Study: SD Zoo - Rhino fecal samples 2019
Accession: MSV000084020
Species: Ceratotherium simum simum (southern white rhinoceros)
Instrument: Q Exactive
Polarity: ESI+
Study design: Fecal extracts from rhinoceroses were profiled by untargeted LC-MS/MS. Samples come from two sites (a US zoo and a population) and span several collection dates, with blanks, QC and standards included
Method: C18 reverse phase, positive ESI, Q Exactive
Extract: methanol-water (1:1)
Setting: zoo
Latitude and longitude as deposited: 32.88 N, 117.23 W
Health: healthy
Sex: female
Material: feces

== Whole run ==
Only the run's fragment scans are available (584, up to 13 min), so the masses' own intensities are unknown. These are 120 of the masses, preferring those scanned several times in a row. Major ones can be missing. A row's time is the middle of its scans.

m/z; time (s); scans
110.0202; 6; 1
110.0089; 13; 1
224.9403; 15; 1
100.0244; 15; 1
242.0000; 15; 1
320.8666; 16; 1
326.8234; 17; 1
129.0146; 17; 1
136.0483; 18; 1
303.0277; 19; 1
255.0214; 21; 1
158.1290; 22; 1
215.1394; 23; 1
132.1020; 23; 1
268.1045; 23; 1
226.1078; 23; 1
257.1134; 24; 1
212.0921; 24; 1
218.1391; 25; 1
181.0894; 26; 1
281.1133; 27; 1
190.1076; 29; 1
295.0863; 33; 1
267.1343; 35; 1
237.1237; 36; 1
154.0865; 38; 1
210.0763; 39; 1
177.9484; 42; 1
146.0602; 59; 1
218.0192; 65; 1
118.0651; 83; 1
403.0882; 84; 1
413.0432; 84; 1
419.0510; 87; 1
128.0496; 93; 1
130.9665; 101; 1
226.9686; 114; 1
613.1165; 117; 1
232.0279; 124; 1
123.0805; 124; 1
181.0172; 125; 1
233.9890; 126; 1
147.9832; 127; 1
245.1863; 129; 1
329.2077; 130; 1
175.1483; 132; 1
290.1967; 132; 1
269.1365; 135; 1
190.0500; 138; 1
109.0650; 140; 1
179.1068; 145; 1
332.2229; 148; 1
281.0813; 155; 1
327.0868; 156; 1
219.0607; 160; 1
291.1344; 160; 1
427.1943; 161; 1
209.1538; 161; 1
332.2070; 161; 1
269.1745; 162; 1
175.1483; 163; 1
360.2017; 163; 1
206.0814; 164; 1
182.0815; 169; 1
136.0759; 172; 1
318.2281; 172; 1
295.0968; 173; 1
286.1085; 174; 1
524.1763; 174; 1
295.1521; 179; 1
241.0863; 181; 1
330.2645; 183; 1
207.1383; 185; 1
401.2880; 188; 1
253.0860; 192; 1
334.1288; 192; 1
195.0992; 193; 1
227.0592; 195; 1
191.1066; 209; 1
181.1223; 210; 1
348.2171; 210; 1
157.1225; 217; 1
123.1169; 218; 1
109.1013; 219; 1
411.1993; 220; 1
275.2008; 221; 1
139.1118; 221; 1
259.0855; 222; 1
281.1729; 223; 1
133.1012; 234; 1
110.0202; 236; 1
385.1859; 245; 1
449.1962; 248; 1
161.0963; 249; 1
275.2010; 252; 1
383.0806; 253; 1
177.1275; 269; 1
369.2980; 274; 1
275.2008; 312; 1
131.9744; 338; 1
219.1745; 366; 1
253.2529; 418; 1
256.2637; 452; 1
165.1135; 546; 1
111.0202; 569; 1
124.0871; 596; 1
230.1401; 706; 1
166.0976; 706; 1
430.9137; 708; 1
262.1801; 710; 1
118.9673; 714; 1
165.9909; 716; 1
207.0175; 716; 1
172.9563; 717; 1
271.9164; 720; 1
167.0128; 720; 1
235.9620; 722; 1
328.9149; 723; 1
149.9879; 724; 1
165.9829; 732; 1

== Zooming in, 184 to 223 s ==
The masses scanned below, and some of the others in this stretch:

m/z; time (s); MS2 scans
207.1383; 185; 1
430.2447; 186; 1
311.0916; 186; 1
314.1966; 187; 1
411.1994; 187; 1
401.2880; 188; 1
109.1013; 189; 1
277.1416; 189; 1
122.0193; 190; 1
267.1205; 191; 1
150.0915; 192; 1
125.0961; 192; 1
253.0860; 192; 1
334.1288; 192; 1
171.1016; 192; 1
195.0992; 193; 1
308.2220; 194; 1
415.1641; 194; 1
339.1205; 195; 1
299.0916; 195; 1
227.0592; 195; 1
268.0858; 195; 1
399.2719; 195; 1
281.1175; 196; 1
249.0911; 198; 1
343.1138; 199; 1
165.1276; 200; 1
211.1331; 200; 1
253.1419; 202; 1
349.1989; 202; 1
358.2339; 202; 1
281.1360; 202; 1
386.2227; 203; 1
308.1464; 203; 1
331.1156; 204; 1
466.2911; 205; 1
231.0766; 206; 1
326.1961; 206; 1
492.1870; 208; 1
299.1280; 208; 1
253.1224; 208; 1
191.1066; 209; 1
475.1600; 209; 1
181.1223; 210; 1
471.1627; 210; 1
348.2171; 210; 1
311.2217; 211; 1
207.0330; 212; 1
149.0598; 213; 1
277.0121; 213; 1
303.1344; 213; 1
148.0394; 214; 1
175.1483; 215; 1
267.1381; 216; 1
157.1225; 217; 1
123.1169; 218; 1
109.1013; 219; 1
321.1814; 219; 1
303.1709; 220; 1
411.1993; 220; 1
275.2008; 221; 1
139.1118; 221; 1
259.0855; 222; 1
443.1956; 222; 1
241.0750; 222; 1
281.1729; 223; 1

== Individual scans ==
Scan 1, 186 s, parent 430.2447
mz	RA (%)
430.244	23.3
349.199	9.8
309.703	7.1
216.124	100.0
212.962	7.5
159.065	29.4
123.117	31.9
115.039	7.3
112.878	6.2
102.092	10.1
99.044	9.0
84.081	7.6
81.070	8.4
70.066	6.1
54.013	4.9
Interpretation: Likely COC(=O)CCC(=O)OCCN1C(C)(C)CC(OC(=O)CCC(=O)OC)CC1(C)C (C21H35NO8, [M+H]+).
Possible structures for C21H35NO8 [M+H]+ (probability): COC(=O)CCC(=O)OCCN1C(C)(C)CC(OC(=O)CCC(=O)OC)CC1(C)C (0.76); none of these (0.24)
Fragment ions: m/z 430.244 C21H36NO8+ (precursor); m/z 216.124 C10H18NO4+; m/z 159.065 C7H11O4+ from *CCOC(=O)CCC(=O)OC; m/z 123.117 C9H15+; m/z 115.039 C5H7O3+ from *C(=O)CCC(=O)OC; m/z 102.092 C5H12NO+; m/z 99.044 C5H7O2+; m/z 84.081 C5H10N+ tetrahydropyridinium (piperidine type); m/z 81.070 C6H9+; m/z 70.066 C4H8N+

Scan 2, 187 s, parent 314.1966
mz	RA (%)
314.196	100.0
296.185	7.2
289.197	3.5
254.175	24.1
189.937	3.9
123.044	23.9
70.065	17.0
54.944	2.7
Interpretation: Tentative composition C16H28NO5+. This scan alone may not settle the call.
Fragment ions: m/z 314.196 C16H28NO5+ (precursor); m/z 254.175 C14H24NO3+; m/z 123.044 C7H7O2+; m/z 70.065 C4H8N+

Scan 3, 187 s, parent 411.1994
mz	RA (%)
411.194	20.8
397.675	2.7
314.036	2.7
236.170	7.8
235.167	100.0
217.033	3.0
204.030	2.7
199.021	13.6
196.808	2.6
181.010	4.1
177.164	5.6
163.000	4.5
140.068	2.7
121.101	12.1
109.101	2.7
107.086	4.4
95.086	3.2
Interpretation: Ion C19H32NaO8+, likely [M+Na]+ of C19H32O8; structure open.
Fragment ions: m/z 235.167 C13H24NaO2+; m/z 199.021 C6H8NaO6+; m/z 177.164 C13H21+; m/z 163.000 C6H4NaO4+; m/z 121.101 C9H13+; m/z 107.086 C8H11+

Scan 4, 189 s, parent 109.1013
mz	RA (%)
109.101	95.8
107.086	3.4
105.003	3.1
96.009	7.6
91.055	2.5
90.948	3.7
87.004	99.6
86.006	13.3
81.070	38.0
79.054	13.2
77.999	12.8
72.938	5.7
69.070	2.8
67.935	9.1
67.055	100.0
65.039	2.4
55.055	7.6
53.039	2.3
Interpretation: The ion is C8H13+.
Fragment ions: m/z 109.101 C8H13+ (precursor); m/z 81.070 C6H9+; m/z 79.054 C6H7+; m/z 67.055 C5H7+; m/z 55.055 C4H7+

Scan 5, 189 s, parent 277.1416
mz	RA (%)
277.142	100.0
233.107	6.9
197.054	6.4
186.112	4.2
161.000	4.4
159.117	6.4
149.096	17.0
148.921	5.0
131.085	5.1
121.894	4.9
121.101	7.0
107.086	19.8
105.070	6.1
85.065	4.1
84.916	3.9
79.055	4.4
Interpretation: Tentative composition C14H22NaO4+. This ion alone may not settle the call.
Fragment ions: m/z 277.142 C14H22NaO4+ (precursor); m/z 159.117 C12H15+; m/z 149.096 C10H13O+; m/z 121.101 C9H13+; m/z 107.086 C8H11+; m/z 105.070 C8H9+; m/z 85.065 C5H9O+; m/z 79.055 C6H7+

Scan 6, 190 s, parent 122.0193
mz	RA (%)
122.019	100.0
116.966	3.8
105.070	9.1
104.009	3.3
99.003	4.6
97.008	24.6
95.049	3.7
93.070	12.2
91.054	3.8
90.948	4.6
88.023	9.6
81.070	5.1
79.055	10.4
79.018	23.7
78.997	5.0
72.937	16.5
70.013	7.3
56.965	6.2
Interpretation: Losses from the precursor: H2O to 104.009. No formula scored well. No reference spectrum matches.

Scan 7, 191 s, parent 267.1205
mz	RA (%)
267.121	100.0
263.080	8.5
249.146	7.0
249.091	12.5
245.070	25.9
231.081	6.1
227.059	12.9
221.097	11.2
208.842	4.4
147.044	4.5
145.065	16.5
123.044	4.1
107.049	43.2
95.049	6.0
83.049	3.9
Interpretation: Low-mass fragments fit 123.044 C7H7O2+, 95.049 C6H7O+, 83.049 C5H7O+. No formula scored well. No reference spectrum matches.

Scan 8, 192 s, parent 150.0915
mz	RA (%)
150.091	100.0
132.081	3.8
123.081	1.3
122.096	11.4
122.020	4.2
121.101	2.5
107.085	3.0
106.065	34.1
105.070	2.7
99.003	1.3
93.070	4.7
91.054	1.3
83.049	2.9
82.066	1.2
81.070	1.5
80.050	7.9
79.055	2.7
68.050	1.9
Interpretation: The ion is C9H12NO+.
Fragment ions: m/z 150.091 C9H12NO+ (precursor); m/z 132.081 C9H10N+; m/z 122.096 C8H12N+; m/z 107.085 C8H11+; m/z 106.065 C7H8N+; m/z 105.070 C8H9+; m/z 93.070 C7H9+; m/z 83.049 C5H7O+; m/z 81.070 C6H9+; m/z 80.050 C5H6N+; m/z 79.055 C6H7+; m/z 68.050 C4H6N+

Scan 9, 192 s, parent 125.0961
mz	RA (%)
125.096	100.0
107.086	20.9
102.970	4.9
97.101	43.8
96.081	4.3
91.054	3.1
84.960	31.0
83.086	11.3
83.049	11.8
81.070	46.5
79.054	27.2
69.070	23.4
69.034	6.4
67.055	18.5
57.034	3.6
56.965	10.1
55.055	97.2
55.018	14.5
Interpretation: Ion C8H13O+, likely [M+H]+ of C8H12O; structure open.
Fragment ions: m/z 125.096 C8H13O+ (precursor); m/z 107.086 C8H11+; m/z 97.101 C7H13+; m/z 83.086 C6H11+; m/z 83.049 C5H7O+; m/z 81.070 C6H9+; m/z 79.054 C6H7+; m/z 69.070 C5H9+; m/z 69.034 C4H5O+; m/z 67.055 C5H7+; m/z 55.055 C4H7+; m/z 55.018 C3H3O+

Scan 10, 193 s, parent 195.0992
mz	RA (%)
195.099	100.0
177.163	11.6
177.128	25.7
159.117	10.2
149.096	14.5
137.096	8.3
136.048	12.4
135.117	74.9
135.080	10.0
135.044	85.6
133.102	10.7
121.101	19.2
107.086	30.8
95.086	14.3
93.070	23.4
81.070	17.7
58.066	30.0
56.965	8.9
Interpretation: Tentative composition C9H16NaO3+. The call may need more than this one scan.

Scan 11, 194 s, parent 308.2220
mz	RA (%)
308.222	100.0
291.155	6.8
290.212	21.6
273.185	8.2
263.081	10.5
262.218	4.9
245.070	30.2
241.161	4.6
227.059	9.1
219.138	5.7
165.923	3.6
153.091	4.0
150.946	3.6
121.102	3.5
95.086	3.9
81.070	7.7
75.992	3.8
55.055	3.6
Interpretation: Tentative composition C18H30NO3+.

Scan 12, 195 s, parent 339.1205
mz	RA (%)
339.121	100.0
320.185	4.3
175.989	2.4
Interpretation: The ion is C18H20NaO5+. This ion alone may not settle the call.

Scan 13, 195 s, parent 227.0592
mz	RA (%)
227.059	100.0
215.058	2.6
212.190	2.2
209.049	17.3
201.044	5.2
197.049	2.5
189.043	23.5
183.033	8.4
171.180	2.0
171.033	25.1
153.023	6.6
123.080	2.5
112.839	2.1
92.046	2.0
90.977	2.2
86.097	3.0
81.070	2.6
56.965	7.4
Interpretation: Reads as metal adduct ion.

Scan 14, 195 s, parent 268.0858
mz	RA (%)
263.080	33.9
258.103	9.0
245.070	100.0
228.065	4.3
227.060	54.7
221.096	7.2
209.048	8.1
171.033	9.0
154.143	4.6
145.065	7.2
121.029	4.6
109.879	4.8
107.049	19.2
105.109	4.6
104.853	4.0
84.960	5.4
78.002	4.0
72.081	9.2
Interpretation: Low-mass fragments fit 107.049 C7H7O+, 72.081 C4H10N+. No formula scored well. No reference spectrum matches.

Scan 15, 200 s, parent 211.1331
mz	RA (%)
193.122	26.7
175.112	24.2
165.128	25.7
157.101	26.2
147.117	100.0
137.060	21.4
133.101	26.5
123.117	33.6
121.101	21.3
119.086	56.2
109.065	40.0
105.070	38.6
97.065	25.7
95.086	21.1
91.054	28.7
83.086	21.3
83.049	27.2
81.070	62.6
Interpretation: The ion is C12H19O3+.
Fragment ions: m/z 193.122 C12H17O2+; m/z 175.112 C12H15O+; m/z 165.128 C11H17O+; m/z 157.101 C12H13+; m/z 147.117 C11H15+; m/z 137.060 C8H9O2+; m/z 133.101 C10H13+; m/z 123.117 C9H15+; m/z 121.101 C9H13+; m/z 119.086 C9H11+; m/z 109.065 C7H9O+; m/z 105.070 C8H9+; m/z 97.065 C6H9O+; m/z 95.086 C7H11+; m/z 91.054 C7H7+; m/z 83.086 C6H11+; m/z 83.049 C5H7O+; m/z 81.070 C6H9+

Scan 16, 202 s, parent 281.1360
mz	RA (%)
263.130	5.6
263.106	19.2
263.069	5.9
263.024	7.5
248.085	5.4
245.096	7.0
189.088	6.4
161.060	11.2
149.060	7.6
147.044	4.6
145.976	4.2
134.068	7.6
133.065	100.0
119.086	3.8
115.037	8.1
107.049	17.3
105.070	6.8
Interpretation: Tentative composition C13H22NaO5+. This ion alone may not settle the call.
Fragment ions: m/z 189.088 C10H14NaO2+; m/z 161.060 C10H9O2+; m/z 149.060 C9H9O2+; m/z 147.044 C9H7O2+; m/z 133.065 C9H9O+; m/z 115.037 C3H8NaO3+; m/z 107.049 C7H7O+; m/z 105.070 C8H9+

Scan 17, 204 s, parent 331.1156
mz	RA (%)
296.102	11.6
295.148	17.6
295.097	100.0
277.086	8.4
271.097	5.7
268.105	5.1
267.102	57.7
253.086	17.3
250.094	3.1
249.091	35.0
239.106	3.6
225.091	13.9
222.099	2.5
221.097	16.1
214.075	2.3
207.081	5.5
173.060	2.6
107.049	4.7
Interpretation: Tentative composition C16H20NaO6+. This ion alone may not settle the call.

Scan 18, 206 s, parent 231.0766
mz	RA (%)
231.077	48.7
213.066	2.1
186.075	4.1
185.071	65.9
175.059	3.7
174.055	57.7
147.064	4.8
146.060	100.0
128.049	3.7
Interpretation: Ion C12H11N2O3+, likely [M+H]+ of C12H10N2O3; structure open. Likely class: Carboxylic acids and derivatives.
Possible structures for C12H10N2O3 [M+H]+ (probability): 2-(quinoline-2-carbonylamino)acetic acid, O=C(O)CNC(=O)c1ccc2ccccc2n1 (0.45); 2-(isoquinoline-1-carbonylamino)acetic acid, O=C(O)CNC(=O)c1nccc2ccccc12 (in silico) (0.08); none of these (0.47)
Fragment ions: m/z 231.077 C12H11N2O3+ (precursor); m/z 185.071 C11H9N2O+; m/z 174.055 C10H8NO2+; m/z 146.060 C9H8NO+

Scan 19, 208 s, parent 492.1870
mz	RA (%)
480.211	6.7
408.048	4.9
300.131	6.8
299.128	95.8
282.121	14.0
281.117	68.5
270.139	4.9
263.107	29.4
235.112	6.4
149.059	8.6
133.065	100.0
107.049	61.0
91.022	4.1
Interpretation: Tentatively Enterolactone 3''-glucuronide, O=C1OCC(Cc2cccc(OC3OC(C(=O)O)C(O)C(O)C3O)c2)C1Cc1cccc(O)c1 or a related isomer (C24H26O10, [M+NH4]+). Likely class: Lignan glycosides.
Possible structures for C24H26O10 [M+NH4]+ (probability): Enterolactone 3''-glucuronide, O=C1OCC(Cc2cccc(OC3OC(C(=O)O)C(O)C(O)C3O)c2)C1Cc1cccc(O)c1 (0.26); Enterolactone 3'-glucuronide, O=C1OCC(Cc2cccc(O)c2)C1Cc1cccc(OC2OC(C(=O)O)C(O)C(O)C2O)c1 (0.24); none of these (0.50)
Fragment ions: m/z 299.128 C18H19O4+; m/z 281.117 C18H17O3+; m/z 263.107 C18H15O2+; m/z 235.112 C17H15O+; m/z 149.059 C9H9O2+; m/z 133.065 C9H9O+; m/z 107.049 C7H7O+

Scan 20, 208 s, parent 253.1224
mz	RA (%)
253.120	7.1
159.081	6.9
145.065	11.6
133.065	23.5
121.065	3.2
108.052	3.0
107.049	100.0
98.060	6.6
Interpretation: The ion is C17H17O2+.
Fragment ions: m/z 253.120 C17H17O2+ (precursor); m/z 159.081 C11H11O+; m/z 145.065 C10H9O+; m/z 133.065 C9H9O+; m/z 107.049 C7H7O+

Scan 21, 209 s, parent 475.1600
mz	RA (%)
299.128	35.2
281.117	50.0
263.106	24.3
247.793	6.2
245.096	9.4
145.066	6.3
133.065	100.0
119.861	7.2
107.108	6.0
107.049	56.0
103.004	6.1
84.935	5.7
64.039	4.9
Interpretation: Comes out with scan 19, and together they fit one molecule, C24H26O10, as [M+NH4]+ there and [M+H]+ here. So this ion is probably C24H27O10+.
Possible structures for C24H26O10 [M+H]+ (probability): Enterolactone 3''-glucuronide, O=C1OCC(Cc2cccc(OC3OC(C(=O)O)C(O)C(O)C3O)c2)C1Cc1cccc(O)c1 (0.36); Enterolactone 3'-glucuronide, O=C1OCC(Cc2cccc(O)c2)C1Cc1cccc(OC2OC(C(=O)O)C(O)C(O)C2O)c1 (0.32); none of these (0.32)
Fragment ions: m/z 299.128 C18H19O4+; m/z 281.117 C18H17O3+; m/z 263.106 C18H15O2+; m/z 245.096 C18H13O+; m/z 145.066 C10H9O+; m/z 133.065 C9H9O+; m/z 107.049 C7H7O+

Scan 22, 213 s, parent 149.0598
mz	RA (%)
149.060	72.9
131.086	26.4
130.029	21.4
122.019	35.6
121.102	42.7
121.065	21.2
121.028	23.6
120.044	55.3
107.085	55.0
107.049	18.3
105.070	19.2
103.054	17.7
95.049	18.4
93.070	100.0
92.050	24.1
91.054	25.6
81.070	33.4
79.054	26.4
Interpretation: The ion is C9H9O2+.
Fragment ions: m/z 149.060 C9H9O2+ (precursor); m/z 121.065 C8H9O+; m/z 121.028 C7H5O2+; m/z 107.049 C7H7O+; m/z 105.070 C8H9+; m/z 103.054 C8H7+; m/z 95.049 C6H7O+; m/z 93.070 C7H9+; m/z 91.054 C7H7+; m/z 79.054 C6H7+

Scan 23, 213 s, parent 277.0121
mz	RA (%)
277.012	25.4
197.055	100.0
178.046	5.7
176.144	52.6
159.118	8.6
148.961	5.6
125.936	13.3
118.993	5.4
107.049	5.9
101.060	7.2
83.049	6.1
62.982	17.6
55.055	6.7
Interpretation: Losses from the precursor: SO3 to 197.055. Low-mass fragments fit 107.049 C7H7O+, 101.060 C5H9O2+, 83.049 C5H7O+. No formula scored well. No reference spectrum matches.

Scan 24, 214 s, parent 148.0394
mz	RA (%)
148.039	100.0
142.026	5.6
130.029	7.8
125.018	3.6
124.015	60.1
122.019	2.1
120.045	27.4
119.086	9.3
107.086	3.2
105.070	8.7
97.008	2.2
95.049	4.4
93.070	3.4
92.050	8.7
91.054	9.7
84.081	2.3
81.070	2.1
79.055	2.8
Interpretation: Ion C8H6NO2+, likely [M+H]+ of C8H5NO2; structure open.

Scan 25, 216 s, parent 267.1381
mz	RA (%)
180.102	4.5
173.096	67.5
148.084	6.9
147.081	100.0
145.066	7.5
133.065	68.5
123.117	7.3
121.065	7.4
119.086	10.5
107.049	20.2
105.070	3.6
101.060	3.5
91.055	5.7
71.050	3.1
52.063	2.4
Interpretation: The ion is C18H19O2+.
Fragment ions: m/z 173.096 C12H13O+; m/z 147.081 C10H11O+; m/z 145.066 C10H9O+; m/z 133.065 C9H9O+; m/z 121.065 C8H9O+; m/z 119.086 C9H11+; m/z 107.049 C7H7O+; m/z 91.055 C7H7+

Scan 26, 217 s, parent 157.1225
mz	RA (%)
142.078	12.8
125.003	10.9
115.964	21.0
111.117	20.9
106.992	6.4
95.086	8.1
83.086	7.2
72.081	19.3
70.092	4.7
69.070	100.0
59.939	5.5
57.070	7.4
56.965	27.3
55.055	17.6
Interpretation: Ion C9H17O2+, likely [M+H]+ of C9H16O2; structure open.
Fragment ions: m/z 111.117 C8H15+; m/z 95.086 C7H11+; m/z 83.086 C6H11+; m/z 69.070 C5H9+; m/z 57.070 C4H9+; m/z 55.055 C4H7+

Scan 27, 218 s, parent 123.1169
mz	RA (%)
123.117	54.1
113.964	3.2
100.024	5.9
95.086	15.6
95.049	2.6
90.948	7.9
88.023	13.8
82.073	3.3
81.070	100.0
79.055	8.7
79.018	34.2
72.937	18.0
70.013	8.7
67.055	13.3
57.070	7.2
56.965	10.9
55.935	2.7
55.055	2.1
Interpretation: The ion is C9H15+.
Fragment ions: m/z 123.117 C9H15+ (precursor); m/z 95.086 C7H11+; m/z 81.070 C6H9+; m/z 79.055 C6H7+; m/z 67.055 C5H7+; m/z 57.070 C4H9+

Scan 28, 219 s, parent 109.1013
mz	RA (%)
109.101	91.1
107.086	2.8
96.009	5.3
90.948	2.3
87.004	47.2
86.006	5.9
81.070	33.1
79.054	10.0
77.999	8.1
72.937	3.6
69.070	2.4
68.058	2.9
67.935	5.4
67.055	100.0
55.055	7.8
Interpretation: The ion is C8H13+.
Fragment ions: m/z 109.101 C8H13+ (precursor); m/z 81.070 C6H9+; m/z 79.054 C6H7+; m/z 67.055 C5H7+; m/z 55.055 C4H7+

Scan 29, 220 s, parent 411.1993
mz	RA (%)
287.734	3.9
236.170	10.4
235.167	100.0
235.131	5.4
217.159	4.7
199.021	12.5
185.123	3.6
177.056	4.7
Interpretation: Ion C19H32NaO8+, likely [M+Na]+ of C19H32O8; structure open.
Fragment ions: m/z 235.167 C13H24NaO2+; m/z 235.131 C12H20NaO3+; m/z 217.159 C15H21O+; m/z 199.021 C6H8NaO6+; m/z 177.056 C10H9O3+

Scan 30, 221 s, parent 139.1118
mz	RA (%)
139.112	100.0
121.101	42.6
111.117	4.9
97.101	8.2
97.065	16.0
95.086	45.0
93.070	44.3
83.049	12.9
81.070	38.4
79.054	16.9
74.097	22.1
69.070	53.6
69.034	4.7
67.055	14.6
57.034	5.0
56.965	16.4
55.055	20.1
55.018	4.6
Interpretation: The ion is C9H15O+.
Fragment ions: m/z 139.112 C9H15O+ (precursor); m/z 121.101 C9H13+; m/z 111.117 C8H15+; m/z 97.101 C7H13+; m/z 97.065 C6H9O+; m/z 95.086 C7H11+; m/z 93.070 C7H9+; m/z 83.049 C5H7O+; m/z 81.070 C6H9+; m/z 79.054 C6H7+; m/z 69.070 C5H9+; m/z 69.034 C4H5O+; m/z 67.055 C5H7+; m/z 57.034 C3H5O+; m/z 55.055 C4H7+; m/z 55.018 C3H3O+

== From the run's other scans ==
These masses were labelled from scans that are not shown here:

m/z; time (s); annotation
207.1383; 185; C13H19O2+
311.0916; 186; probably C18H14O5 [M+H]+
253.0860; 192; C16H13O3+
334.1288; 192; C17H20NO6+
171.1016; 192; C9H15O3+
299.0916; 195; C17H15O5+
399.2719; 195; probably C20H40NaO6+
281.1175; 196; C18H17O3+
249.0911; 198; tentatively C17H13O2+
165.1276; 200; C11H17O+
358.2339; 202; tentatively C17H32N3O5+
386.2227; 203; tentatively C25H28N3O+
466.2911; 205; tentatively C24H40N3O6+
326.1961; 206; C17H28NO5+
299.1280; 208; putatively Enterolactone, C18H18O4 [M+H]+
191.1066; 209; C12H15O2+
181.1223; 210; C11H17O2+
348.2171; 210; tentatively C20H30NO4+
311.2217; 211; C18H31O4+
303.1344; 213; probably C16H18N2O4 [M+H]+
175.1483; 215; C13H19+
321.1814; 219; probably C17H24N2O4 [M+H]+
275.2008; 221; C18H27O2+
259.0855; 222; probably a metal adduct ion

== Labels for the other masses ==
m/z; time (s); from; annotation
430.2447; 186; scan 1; likely COC(=O)CCC(=O)OCCN1C(C)(C)CC(OC(=O)CCC(=O)OC)CC1(C)C, C21H35NO8 [M+H]+, usually a lab contaminant
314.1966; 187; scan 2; tentatively C16H28NO5+
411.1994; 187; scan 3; probably C19H32O8 [M+Na]+
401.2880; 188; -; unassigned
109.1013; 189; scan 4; C8H13+
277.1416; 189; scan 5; tentatively C14H22NaO4+
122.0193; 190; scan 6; unassigned
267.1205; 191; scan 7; unassigned
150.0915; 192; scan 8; C9H12NO+
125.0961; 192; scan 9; probably C8H12O [M+H]+
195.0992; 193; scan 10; tentatively C9H16NaO3+
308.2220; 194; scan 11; tentatively C18H30NO3+
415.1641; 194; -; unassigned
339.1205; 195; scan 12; probably C18H20NaO5+
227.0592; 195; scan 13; probably a metal adduct ion
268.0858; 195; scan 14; unassigned
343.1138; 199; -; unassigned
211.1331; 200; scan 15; C12H19O3+
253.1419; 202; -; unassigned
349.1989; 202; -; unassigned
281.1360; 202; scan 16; tentatively C13H22NaO5+
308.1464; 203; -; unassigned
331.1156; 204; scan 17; tentatively C16H20NaO6+
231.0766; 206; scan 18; probably C12H10N2O3 [M+H]+
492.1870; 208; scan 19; tentatively Enterolactone 3''-glucuronide or an isomer, C24H26O10 [M+NH4]+
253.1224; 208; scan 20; C17H17O2+
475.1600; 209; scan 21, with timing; probably [M+H]+ of the molecule that gives 492.1870 (tentatively Enterolactone 3''-glucuronide or an isomer)
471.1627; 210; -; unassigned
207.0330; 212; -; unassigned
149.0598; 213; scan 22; C9H9O2+
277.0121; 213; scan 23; unassigned
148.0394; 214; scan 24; probably C8H5NO2 [M+H]+
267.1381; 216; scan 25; C18H19O2+
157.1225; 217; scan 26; probably C9H16O2 [M+H]+
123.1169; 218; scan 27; C9H15+
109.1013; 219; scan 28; C8H13+
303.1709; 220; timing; probably [M+H-H2O]+ of the molecule that gives 321.1814 (C17H24N2O4)
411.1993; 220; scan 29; probably C19H32O8 [M+Na]+
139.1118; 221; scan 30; C9H15O+
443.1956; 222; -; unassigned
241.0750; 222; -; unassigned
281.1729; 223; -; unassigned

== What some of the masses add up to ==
- At 208 s, 2 masses probably come from one molecule, tentatively Enterolactone 3''-glucuronide or an isomer (C24H26O10): 492.1870 [M+NH4]+ and 475.1600 [M+H]+.
- At 219 s, 2 masses probably come from one molecule, C17H24N2O4: 321.1814 [M+H]+ and 303.1709 [M+H-H2O]+.